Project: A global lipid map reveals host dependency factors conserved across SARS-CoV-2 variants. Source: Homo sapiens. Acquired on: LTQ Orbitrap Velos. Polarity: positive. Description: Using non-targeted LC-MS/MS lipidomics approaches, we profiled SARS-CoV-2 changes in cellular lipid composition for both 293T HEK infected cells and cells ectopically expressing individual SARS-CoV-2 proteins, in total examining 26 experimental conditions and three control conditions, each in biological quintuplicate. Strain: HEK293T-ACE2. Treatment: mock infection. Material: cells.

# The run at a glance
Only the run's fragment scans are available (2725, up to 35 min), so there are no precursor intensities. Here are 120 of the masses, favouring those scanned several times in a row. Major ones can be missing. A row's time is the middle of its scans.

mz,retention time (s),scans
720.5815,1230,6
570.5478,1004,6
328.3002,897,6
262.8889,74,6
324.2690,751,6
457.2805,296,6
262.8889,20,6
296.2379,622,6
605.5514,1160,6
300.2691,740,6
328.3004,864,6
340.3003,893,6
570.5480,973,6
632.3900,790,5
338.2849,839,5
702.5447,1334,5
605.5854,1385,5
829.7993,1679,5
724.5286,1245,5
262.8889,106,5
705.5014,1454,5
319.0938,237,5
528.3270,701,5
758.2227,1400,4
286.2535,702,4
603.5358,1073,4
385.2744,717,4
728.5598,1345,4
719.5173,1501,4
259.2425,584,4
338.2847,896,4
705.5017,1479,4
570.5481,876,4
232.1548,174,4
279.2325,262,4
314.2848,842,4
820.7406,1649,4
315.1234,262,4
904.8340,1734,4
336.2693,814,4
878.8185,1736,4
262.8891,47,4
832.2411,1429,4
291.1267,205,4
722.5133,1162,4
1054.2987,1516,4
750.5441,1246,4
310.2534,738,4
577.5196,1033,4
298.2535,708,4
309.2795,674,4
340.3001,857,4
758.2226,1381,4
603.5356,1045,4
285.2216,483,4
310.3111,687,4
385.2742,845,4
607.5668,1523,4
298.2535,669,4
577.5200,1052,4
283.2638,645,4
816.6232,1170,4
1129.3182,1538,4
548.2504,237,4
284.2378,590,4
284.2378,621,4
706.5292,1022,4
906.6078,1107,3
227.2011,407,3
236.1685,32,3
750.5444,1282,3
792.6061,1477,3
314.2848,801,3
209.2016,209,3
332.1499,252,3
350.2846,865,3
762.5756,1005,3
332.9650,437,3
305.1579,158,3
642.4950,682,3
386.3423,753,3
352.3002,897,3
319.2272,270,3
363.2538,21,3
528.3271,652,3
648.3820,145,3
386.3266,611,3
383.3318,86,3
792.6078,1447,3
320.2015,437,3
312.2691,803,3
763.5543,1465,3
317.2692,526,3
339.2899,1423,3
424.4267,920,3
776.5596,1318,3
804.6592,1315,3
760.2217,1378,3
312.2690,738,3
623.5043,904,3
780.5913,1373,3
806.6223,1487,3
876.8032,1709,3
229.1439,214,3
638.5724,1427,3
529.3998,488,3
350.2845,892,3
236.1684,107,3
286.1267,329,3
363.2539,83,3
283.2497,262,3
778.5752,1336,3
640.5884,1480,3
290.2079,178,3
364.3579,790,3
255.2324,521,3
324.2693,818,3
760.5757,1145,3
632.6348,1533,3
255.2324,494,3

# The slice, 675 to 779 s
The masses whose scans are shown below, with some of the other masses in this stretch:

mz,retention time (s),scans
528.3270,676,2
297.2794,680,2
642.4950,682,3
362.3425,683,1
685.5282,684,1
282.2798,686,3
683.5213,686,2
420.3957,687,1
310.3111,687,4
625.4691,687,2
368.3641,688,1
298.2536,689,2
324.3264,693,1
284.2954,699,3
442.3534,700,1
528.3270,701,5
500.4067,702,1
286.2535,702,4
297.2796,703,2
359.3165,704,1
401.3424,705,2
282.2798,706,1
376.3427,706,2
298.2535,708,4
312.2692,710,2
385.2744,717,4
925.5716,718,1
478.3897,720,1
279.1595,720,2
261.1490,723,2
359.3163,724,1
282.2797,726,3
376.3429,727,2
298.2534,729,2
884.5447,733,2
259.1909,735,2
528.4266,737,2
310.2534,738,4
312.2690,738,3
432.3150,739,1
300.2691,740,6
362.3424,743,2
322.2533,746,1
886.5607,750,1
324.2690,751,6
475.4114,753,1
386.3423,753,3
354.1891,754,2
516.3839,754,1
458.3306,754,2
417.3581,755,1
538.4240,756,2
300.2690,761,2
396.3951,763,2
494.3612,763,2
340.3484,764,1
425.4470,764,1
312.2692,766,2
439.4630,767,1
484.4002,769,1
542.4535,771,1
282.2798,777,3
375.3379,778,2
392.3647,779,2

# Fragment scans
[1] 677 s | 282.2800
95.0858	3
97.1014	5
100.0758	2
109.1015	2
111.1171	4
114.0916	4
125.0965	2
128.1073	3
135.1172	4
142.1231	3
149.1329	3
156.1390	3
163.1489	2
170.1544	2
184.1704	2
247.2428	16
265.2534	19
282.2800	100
A weak lead: FA 18:1 amide, C18H35NO, [M+H]+. Confidence 0.55.
Peaks: m/z 95.0858 C7H11+; m/z 97.1014 C7H13+; m/z 100.0758 C5H10NO+; m/z 109.1015 C8H13+; m/z 111.1171 C8H15+; m/z 114.0916 C6H12NO+; m/z 125.0965 C8H13O+; m/z 128.1073 C7H14NO+; m/z 135.1172 C10H15+; m/z 142.1231 C8H16NO+; m/z 149.1329 C11H17+; m/z 156.1390 C9H18NO+; m/z 170.1544 C10H20NO+; m/z 184.1704 C11H22NO+ loss of C7H14; m/z 247.2428 C18H31+ loss of H2O + NH3; m/z 265.2534 C18H33O+ loss of NH3; m/z 282.2800 precursor

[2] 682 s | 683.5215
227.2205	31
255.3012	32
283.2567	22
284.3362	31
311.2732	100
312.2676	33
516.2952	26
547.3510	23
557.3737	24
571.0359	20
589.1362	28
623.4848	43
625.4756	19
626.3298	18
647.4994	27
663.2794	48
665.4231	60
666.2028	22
The ion is C38H71N2O8+. Another ion of the same compound would help confirm this.

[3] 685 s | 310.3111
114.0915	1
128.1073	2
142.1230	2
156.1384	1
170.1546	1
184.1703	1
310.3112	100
Ion C20H40NO+, likely [M+H]+ of C20H39NO; structure open. Confidence 0.75.
Peaks: m/z 114.0915 C6H12NO+; m/z 128.1073 C7H14NO+; m/z 142.1230 C8H16NO+; m/z 156.1384 C9H18NO+; m/z 170.1546 C10H20NO+; m/z 184.1703 C11H22NO+; m/z 310.3112 precursor

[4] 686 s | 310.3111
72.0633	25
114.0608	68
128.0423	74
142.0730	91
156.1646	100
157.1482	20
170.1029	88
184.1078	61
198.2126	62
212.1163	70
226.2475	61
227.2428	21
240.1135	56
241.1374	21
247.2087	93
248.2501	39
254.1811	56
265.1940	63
The ion is C20H40NO+. A better scan would help confirm this. Much of the strong signal is not assigned to this ion.

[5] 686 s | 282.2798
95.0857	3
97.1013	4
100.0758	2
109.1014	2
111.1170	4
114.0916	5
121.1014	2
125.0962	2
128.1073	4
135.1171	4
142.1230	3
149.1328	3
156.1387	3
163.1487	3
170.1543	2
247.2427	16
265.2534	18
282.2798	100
A weak lead: FA 18:1 amide, C18H35NO, [M+H]+. Confidence 0.55.
Peaks: m/z 95.0857 C7H11+; m/z 97.1013 C7H13+; m/z 100.0758 C5H10NO+; m/z 109.1014 C8H13+; m/z 111.1170 C8H15+; m/z 114.0916 C6H12NO+; m/z 121.1014 C9H13+; m/z 125.0962 C8H13O+; m/z 128.1073 C7H14NO+; m/z 135.1171 C10H15+; m/z 142.1230 C8H16NO+; m/z 149.1328 C11H17+; m/z 156.1387 C9H18NO+; m/z 170.1543 C10H20NO+; m/z 247.2427 C18H31+ loss of H2O + NH3; m/z 265.2534 C18H33O+ loss of NH3; m/z 282.2798 precursor

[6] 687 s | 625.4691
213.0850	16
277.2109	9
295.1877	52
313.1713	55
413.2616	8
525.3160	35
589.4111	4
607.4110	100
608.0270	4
Ion formula probably C36H65O8+. Another ion of the same compound would help confirm this. Much of the strong signal is not assigned to this ion.

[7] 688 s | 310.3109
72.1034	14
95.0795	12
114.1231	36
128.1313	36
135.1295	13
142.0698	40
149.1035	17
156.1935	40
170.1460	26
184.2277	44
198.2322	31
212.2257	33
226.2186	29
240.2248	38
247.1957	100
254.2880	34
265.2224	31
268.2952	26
Ion formula probably C20H40NO+. Much of the strong signal is not assigned to this ion.

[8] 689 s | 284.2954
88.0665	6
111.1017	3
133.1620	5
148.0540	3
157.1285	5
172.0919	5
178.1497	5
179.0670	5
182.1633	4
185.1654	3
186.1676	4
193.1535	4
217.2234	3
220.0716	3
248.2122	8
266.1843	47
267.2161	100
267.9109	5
Ion formula probably C18H38NO+. Much of the strong signal is not assigned to this ion.

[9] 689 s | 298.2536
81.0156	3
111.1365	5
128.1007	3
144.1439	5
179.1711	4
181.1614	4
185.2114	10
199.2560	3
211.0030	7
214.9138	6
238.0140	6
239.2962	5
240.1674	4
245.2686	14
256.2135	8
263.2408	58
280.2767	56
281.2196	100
Ion formula probably C21H32N+. A better scan would help confirm this. Much of the strong signal is not assigned to this ion.

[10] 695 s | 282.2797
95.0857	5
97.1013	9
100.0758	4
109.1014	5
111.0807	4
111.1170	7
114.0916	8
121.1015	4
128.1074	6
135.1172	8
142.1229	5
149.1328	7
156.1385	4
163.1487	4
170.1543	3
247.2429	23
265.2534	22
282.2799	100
Lipid FA 18:1 amide (C18H35NO, [M+H]+), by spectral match. (fatty acid amide).
Peaks: m/z 95.0857 C7H11+; m/z 97.1013 C7H13+; m/z 100.0758 C5H10NO+; m/z 109.1014 C8H13+; m/z 111.0807 C7H11O+; m/z 111.1170 C8H15+; m/z 114.0916 C6H12NO+; m/z 121.1015 C9H13+; m/z 128.1074 C7H14NO+; m/z 135.1172 C10H15+; m/z 142.1229 C8H16NO+; m/z 149.1328 C11H17+; m/z 156.1385 C9H18NO+; m/z 170.1543 C10H20NO+; m/z 247.2429 C18H31+ loss of H2O + NH3; m/z 265.2534 C18H33O+ loss of NH3; m/z 282.2799 precursor

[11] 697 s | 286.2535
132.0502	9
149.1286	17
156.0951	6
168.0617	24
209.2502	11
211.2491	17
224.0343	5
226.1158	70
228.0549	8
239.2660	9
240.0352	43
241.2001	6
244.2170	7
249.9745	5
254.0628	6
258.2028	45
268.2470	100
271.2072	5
Ion formula probably C20H32N+. May be an in-source fragment. Much of the strong signal is not assigned to this ion.

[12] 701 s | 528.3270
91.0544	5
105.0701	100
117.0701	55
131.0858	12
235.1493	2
Tentative formulas, best first: C38H42NO+, score 0.75. Top candidate: [M+H]+ of C38H41NO. Under C38H42NO+: assigned ions: 131.0858 C10H11+, 117.0701 C9H9+, 105.0701 C8H9+, 91.0544 C7H7+.

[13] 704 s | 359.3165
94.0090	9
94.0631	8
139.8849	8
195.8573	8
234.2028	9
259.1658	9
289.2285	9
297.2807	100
Ion formula probably C21H43O4+.

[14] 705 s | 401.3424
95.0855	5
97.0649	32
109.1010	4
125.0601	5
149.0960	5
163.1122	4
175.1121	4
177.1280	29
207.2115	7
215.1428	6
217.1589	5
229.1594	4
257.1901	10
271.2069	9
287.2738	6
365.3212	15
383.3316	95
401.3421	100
Level 3: C27H44O2 | [M+H]+ | 7-alpha-hydroxy-4-cholesten-3-one or isomer | CC(C)CCCC(C)C1CCC2C3C(O)CC4=CC(=O)CCC4(C)C3CCC12C Ambiguous: 7alpha-Hydroxy-4-cholesten-3-one (CC(C)CCCC(C)C1CCC2C3C(O)C=C4CC(=O)CCC4(C)C3CCC12C) fits too. Belongs to Lipids and lipid-like molecules / Steroids and steroid derivatives.
Peaks: m/z 95.0855 C7H11+; m/z 97.0649 C6H9O+; m/z 109.1010 C8H13+; m/z 125.0601 C7H9O2+; m/z 149.0960 C10H13O+; m/z 163.1122 C11H15O+; m/z 175.1121 C12H15O+; m/z 177.1280 C12H17O+; m/z 207.2115 C15H27+; m/z 217.1589 C15H21O+; m/z 229.1594 C16H21O+; m/z 257.1901 C18H25O+; m/z 271.2069 C19H27O+; m/z 287.2738 C21H35+; m/z 365.3212 C27H41+ loss of 2 H2O; m/z 383.3316 C27H43O+ loss of H2O; m/z 401.3421 precursor

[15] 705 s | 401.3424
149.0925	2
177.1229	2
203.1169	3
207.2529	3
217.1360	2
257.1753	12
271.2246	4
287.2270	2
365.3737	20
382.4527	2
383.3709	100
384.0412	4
The ion is C27H45O2+. A better scan would help confirm this. Much of the strong signal is not assigned to this ion.

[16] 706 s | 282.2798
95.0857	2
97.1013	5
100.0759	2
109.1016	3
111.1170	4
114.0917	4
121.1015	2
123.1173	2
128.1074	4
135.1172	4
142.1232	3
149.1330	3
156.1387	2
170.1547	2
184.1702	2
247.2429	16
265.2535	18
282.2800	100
A weak lead: FA 18:1 amide, C18H35NO, [M+H]+. Confidence 0.61.
Peaks: m/z 95.0857 C7H11+; m/z 97.1013 C7H13+; m/z 100.0759 C5H10NO+; m/z 109.1016 C8H13+; m/z 111.1170 C8H15+; m/z 114.0917 C6H12NO+; m/z 121.1015 C9H13+; m/z 123.1173 C9H15+; m/z 128.1074 C7H14NO+; m/z 135.1172 C10H15+; m/z 142.1232 C8H16NO+; m/z 149.1330 C11H17+; m/z 156.1387 C9H18NO+; m/z 170.1547 C10H20NO+; m/z 184.1702 C11H22NO+ loss of C7H14; m/z 247.2429 C18H31+ loss of H2O + NH3; m/z 265.2535 C18H33O+ loss of NH3; m/z 282.2800 precursor

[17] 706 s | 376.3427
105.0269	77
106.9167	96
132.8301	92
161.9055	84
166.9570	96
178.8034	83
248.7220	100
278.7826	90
Ion formula probably C21H46NO4+. A better scan would help confirm this.

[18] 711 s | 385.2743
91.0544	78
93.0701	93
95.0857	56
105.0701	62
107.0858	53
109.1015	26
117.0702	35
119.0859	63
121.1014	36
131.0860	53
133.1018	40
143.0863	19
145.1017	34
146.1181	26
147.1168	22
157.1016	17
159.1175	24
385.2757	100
The ion is C25H37O3+. Confidence 1.00.
Peaks: m/z 91.0544 C7H7+; m/z 93.0701 C7H9+; m/z 95.0857 C7H11+; m/z 105.0701 C8H9+; m/z 107.0858 C8H11+; m/z 109.1015 C8H13+; m/z 117.0702 C9H9+; m/z 119.0859 C9H11+; m/z 121.1014 C9H13+; m/z 131.0860 C10H11+; m/z 133.1018 C10H13+; m/z 143.0863 C11H11+; m/z 145.1017 C11H13+; m/z 147.1168 C11H15+; m/z 157.1016 C12H13+; m/z 159.1175 C12H15+; m/z 385.2757 precursor

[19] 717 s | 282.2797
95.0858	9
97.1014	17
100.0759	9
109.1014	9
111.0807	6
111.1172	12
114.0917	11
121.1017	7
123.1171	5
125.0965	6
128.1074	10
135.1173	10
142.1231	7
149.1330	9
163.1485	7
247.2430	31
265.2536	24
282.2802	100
FA 18:1 amide, C18H35NO, [M+H]+ (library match). Belongs to fatty acid amide.
Peaks: m/z 95.0858 C7H11+; m/z 97.1014 C7H13+; m/z 100.0759 C5H10NO+; m/z 109.1014 C8H13+; m/z 111.0807 C7H11O+; m/z 111.1172 C8H15+; m/z 114.0917 C6H12NO+; m/z 121.1017 C9H13+; m/z 123.1171 C9H15+; m/z 125.0965 C8H13O+; m/z 128.1074 C7H14NO+; m/z 135.1173 C10H15+; m/z 142.1231 C8H16NO+; m/z 149.1330 C11H17+; m/z 247.2430 C18H31+ loss of H2O + NH3; m/z 265.2536 C18H33O+ loss of NH3; m/z 282.2802 precursor

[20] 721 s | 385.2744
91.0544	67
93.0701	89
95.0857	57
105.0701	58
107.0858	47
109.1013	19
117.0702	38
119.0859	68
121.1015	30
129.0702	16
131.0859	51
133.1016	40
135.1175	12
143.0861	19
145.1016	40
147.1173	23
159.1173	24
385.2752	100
The ion is C25H37O3+. Confidence 1.00.
Peaks: m/z 91.0544 C7H7+; m/z 93.0701 C7H9+; m/z 95.0857 C7H11+; m/z 105.0701 C8H9+; m/z 107.0858 C8H11+; m/z 109.1013 C8H13+; m/z 117.0702 C9H9+; m/z 119.0859 C9H11+; m/z 121.1015 C9H13+; m/z 129.0702 C10H9+; m/z 131.0859 C10H11+; m/z 133.1016 C10H13+; m/z 135.1175 C10H15+; m/z 143.0861 C11H11+; m/z 145.1016 C11H13+; m/z 147.1173 C11H15+; m/z 159.1173 C12H15+; m/z 385.2752 precursor

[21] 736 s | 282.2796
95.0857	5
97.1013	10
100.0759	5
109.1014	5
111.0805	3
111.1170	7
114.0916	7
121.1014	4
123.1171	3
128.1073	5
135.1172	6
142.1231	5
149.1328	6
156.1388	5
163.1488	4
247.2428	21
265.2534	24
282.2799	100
[M+H]+ of FA 18:1 amide, C18H35NO; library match, given at the level the spectrum supports. Class: fatty acid amide.
Peaks: m/z 95.0857 C7H11+; m/z 97.1013 C7H13+; m/z 100.0759 C5H10NO+; m/z 109.1014 C8H13+; m/z 111.0805 C7H11O+; m/z 111.1170 C8H15+; m/z 114.0916 C6H12NO+; m/z 121.1014 C9H13+; m/z 123.1171 C9H15+; m/z 128.1073 C7H14NO+; m/z 135.1172 C10H15+; m/z 142.1231 C8H16NO+; m/z 149.1328 C11H17+; m/z 156.1388 C9H18NO+; m/z 247.2428 C18H31+ loss of H2O + NH3; m/z 265.2534 C18H33O+ loss of NH3; m/z 282.2799 precursor

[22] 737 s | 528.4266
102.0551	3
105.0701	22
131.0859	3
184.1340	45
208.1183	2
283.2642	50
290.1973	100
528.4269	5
The ion is C30H58NO6+. Confidence 0.96.
Peaks: m/z 105.0701 C8H9+; m/z 184.1340 C10H18NO2+; m/z 283.2642 C18H35O2+; m/z 290.1973 C14H28NO5+; m/z 528.4269 precursor

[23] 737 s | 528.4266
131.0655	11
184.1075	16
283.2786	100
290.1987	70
The ion is C30H58NO6+. A better scan would help confirm this. Much of the strong signal is not assigned to this ion.

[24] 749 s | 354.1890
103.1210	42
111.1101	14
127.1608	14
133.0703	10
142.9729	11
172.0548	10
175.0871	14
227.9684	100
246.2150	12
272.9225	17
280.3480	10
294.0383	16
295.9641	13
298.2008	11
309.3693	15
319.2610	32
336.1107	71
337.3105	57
Unknown.

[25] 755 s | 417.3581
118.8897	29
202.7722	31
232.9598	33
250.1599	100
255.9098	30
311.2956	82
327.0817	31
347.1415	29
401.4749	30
Ion formula probably C24H49O5+.

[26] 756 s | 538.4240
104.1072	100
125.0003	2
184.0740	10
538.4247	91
The ion is C28H61NO6P+. Confidence 1.00.
Peaks: m/z 104.1072 C5H14NO+; m/z 184.0740 C5H15NO4P+; m/z 538.4247 precursor

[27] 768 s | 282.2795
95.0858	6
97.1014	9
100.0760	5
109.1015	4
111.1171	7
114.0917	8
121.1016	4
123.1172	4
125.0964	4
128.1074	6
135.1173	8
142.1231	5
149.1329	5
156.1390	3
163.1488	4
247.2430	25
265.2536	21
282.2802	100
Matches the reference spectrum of FA 18:1 amide: C18H35NO, ion [M+H]+. (fatty acid amide).
Peaks: m/z 95.0858 C7H11+; m/z 97.1014 C7H13+; m/z 100.0760 C5H10NO+; m/z 109.1015 C8H13+; m/z 111.1171 C8H15+; m/z 114.0917 C6H12NO+; m/z 121.1016 C9H13+; m/z 123.1172 C9H15+; m/z 125.0964 C8H13O+; m/z 128.1074 C7H14NO+; m/z 135.1173 C10H15+; m/z 142.1231 C8H16NO+; m/z 149.1329 C11H17+; m/z 156.1390 C9H18NO+; m/z 247.2430 C18H31+ loss of H2O + NH3; m/z 265.2536 C18H33O+ loss of NH3; m/z 282.2802 precursor

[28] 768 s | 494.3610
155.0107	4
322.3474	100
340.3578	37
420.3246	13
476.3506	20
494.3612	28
Lipid LPE O-20:1 (C25H52NO6P, [M+H]+); chains and positions are not fixed. Confidence 0.91.
Peaks: m/z 322.3474 C22H44N+; m/z 340.3578 C22H46NO+; m/z 420.3246 C22H47NO4P+ loss of C3H6O2; m/z 476.3506 C25H51NO5P+ loss of H2O; m/z 494.3612 precursor

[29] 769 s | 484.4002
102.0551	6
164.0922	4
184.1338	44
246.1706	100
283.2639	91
The ion is C28H54NO5+. Confidence 0.98. Class: Fatty Acyls.
Peaks: m/z 102.0551 C4H8NO2+; m/z 184.1338 C10H18NO2+; m/z 246.1706 C12H24NO4+; m/z 283.2639 C18H35O2+

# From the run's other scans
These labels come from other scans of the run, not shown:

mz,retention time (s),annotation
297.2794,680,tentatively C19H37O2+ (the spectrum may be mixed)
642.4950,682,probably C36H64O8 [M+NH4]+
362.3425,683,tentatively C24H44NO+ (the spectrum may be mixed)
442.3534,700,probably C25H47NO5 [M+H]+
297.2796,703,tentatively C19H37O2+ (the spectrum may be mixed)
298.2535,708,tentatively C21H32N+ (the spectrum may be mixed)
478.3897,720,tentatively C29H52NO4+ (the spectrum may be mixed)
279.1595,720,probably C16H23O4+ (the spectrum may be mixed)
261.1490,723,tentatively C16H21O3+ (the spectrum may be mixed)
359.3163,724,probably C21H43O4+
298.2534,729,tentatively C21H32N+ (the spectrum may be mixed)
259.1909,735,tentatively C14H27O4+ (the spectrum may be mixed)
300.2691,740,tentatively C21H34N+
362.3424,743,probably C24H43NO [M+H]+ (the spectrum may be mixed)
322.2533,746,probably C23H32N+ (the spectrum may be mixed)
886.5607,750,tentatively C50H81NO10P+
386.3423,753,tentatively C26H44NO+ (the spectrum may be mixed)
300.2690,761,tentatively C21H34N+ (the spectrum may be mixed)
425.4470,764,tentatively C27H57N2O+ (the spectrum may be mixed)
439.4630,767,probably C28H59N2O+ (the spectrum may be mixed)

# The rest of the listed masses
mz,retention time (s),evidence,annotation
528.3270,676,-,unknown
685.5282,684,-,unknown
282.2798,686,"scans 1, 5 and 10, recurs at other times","putatively FA 18:1 amide, C18H35NO [M+H]+, usually a lab contaminant (perhaps background, or a peak's tail)"
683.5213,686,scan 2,probably C38H71N2O8+
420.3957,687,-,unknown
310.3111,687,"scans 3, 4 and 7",probably C20H39NO [M+H]+
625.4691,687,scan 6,tentatively C36H65O8+ (the spectrum may be mixed)
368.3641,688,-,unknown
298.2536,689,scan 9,tentatively C21H32N+ (the spectrum may be mixed)
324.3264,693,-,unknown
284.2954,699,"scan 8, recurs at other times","tentatively C18H38NO+ (the spectrum may be mixed) (perhaps background, or a peak's tail)"
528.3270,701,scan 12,unknown
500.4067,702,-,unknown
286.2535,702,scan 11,tentatively C20H32N+ (the spectrum may be mixed)
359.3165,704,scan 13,tentatively C21H43O4+
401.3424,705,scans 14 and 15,"tentatively 7-alpha-hydroxy-4-cholesten-3-one or an isomer, C27H44O2 [M+H]+"
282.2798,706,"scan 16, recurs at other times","tentatively FA 18:1 amide, C18H35NO [M+H]+, usually a lab contaminant (perhaps background, or a peak's tail)"
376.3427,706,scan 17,tentatively C21H46NO4+
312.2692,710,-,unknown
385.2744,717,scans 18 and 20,C25H37O3+
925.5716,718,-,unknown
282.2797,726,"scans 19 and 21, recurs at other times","putatively FA 18:1 amide, C18H35NO [M+H]+, usually a lab contaminant (perhaps background, or a peak's tail)"
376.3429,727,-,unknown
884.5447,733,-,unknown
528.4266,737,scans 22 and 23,C30H58NO6+
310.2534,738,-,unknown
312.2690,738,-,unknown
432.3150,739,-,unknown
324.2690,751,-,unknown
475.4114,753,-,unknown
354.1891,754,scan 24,unknown
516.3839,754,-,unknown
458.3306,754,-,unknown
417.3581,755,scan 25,tentatively C24H49O5+
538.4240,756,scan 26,C28H61NO6P+
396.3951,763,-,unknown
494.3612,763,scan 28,"LPE O-20:1, C25H52NO6P [M+H]+"
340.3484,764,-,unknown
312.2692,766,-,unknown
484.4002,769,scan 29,C28H54NO5+
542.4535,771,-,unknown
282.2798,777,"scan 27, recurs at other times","putatively FA 18:1 amide, C18H35NO [M+H]+, usually a lab contaminant (perhaps background, or a peak's tail)"
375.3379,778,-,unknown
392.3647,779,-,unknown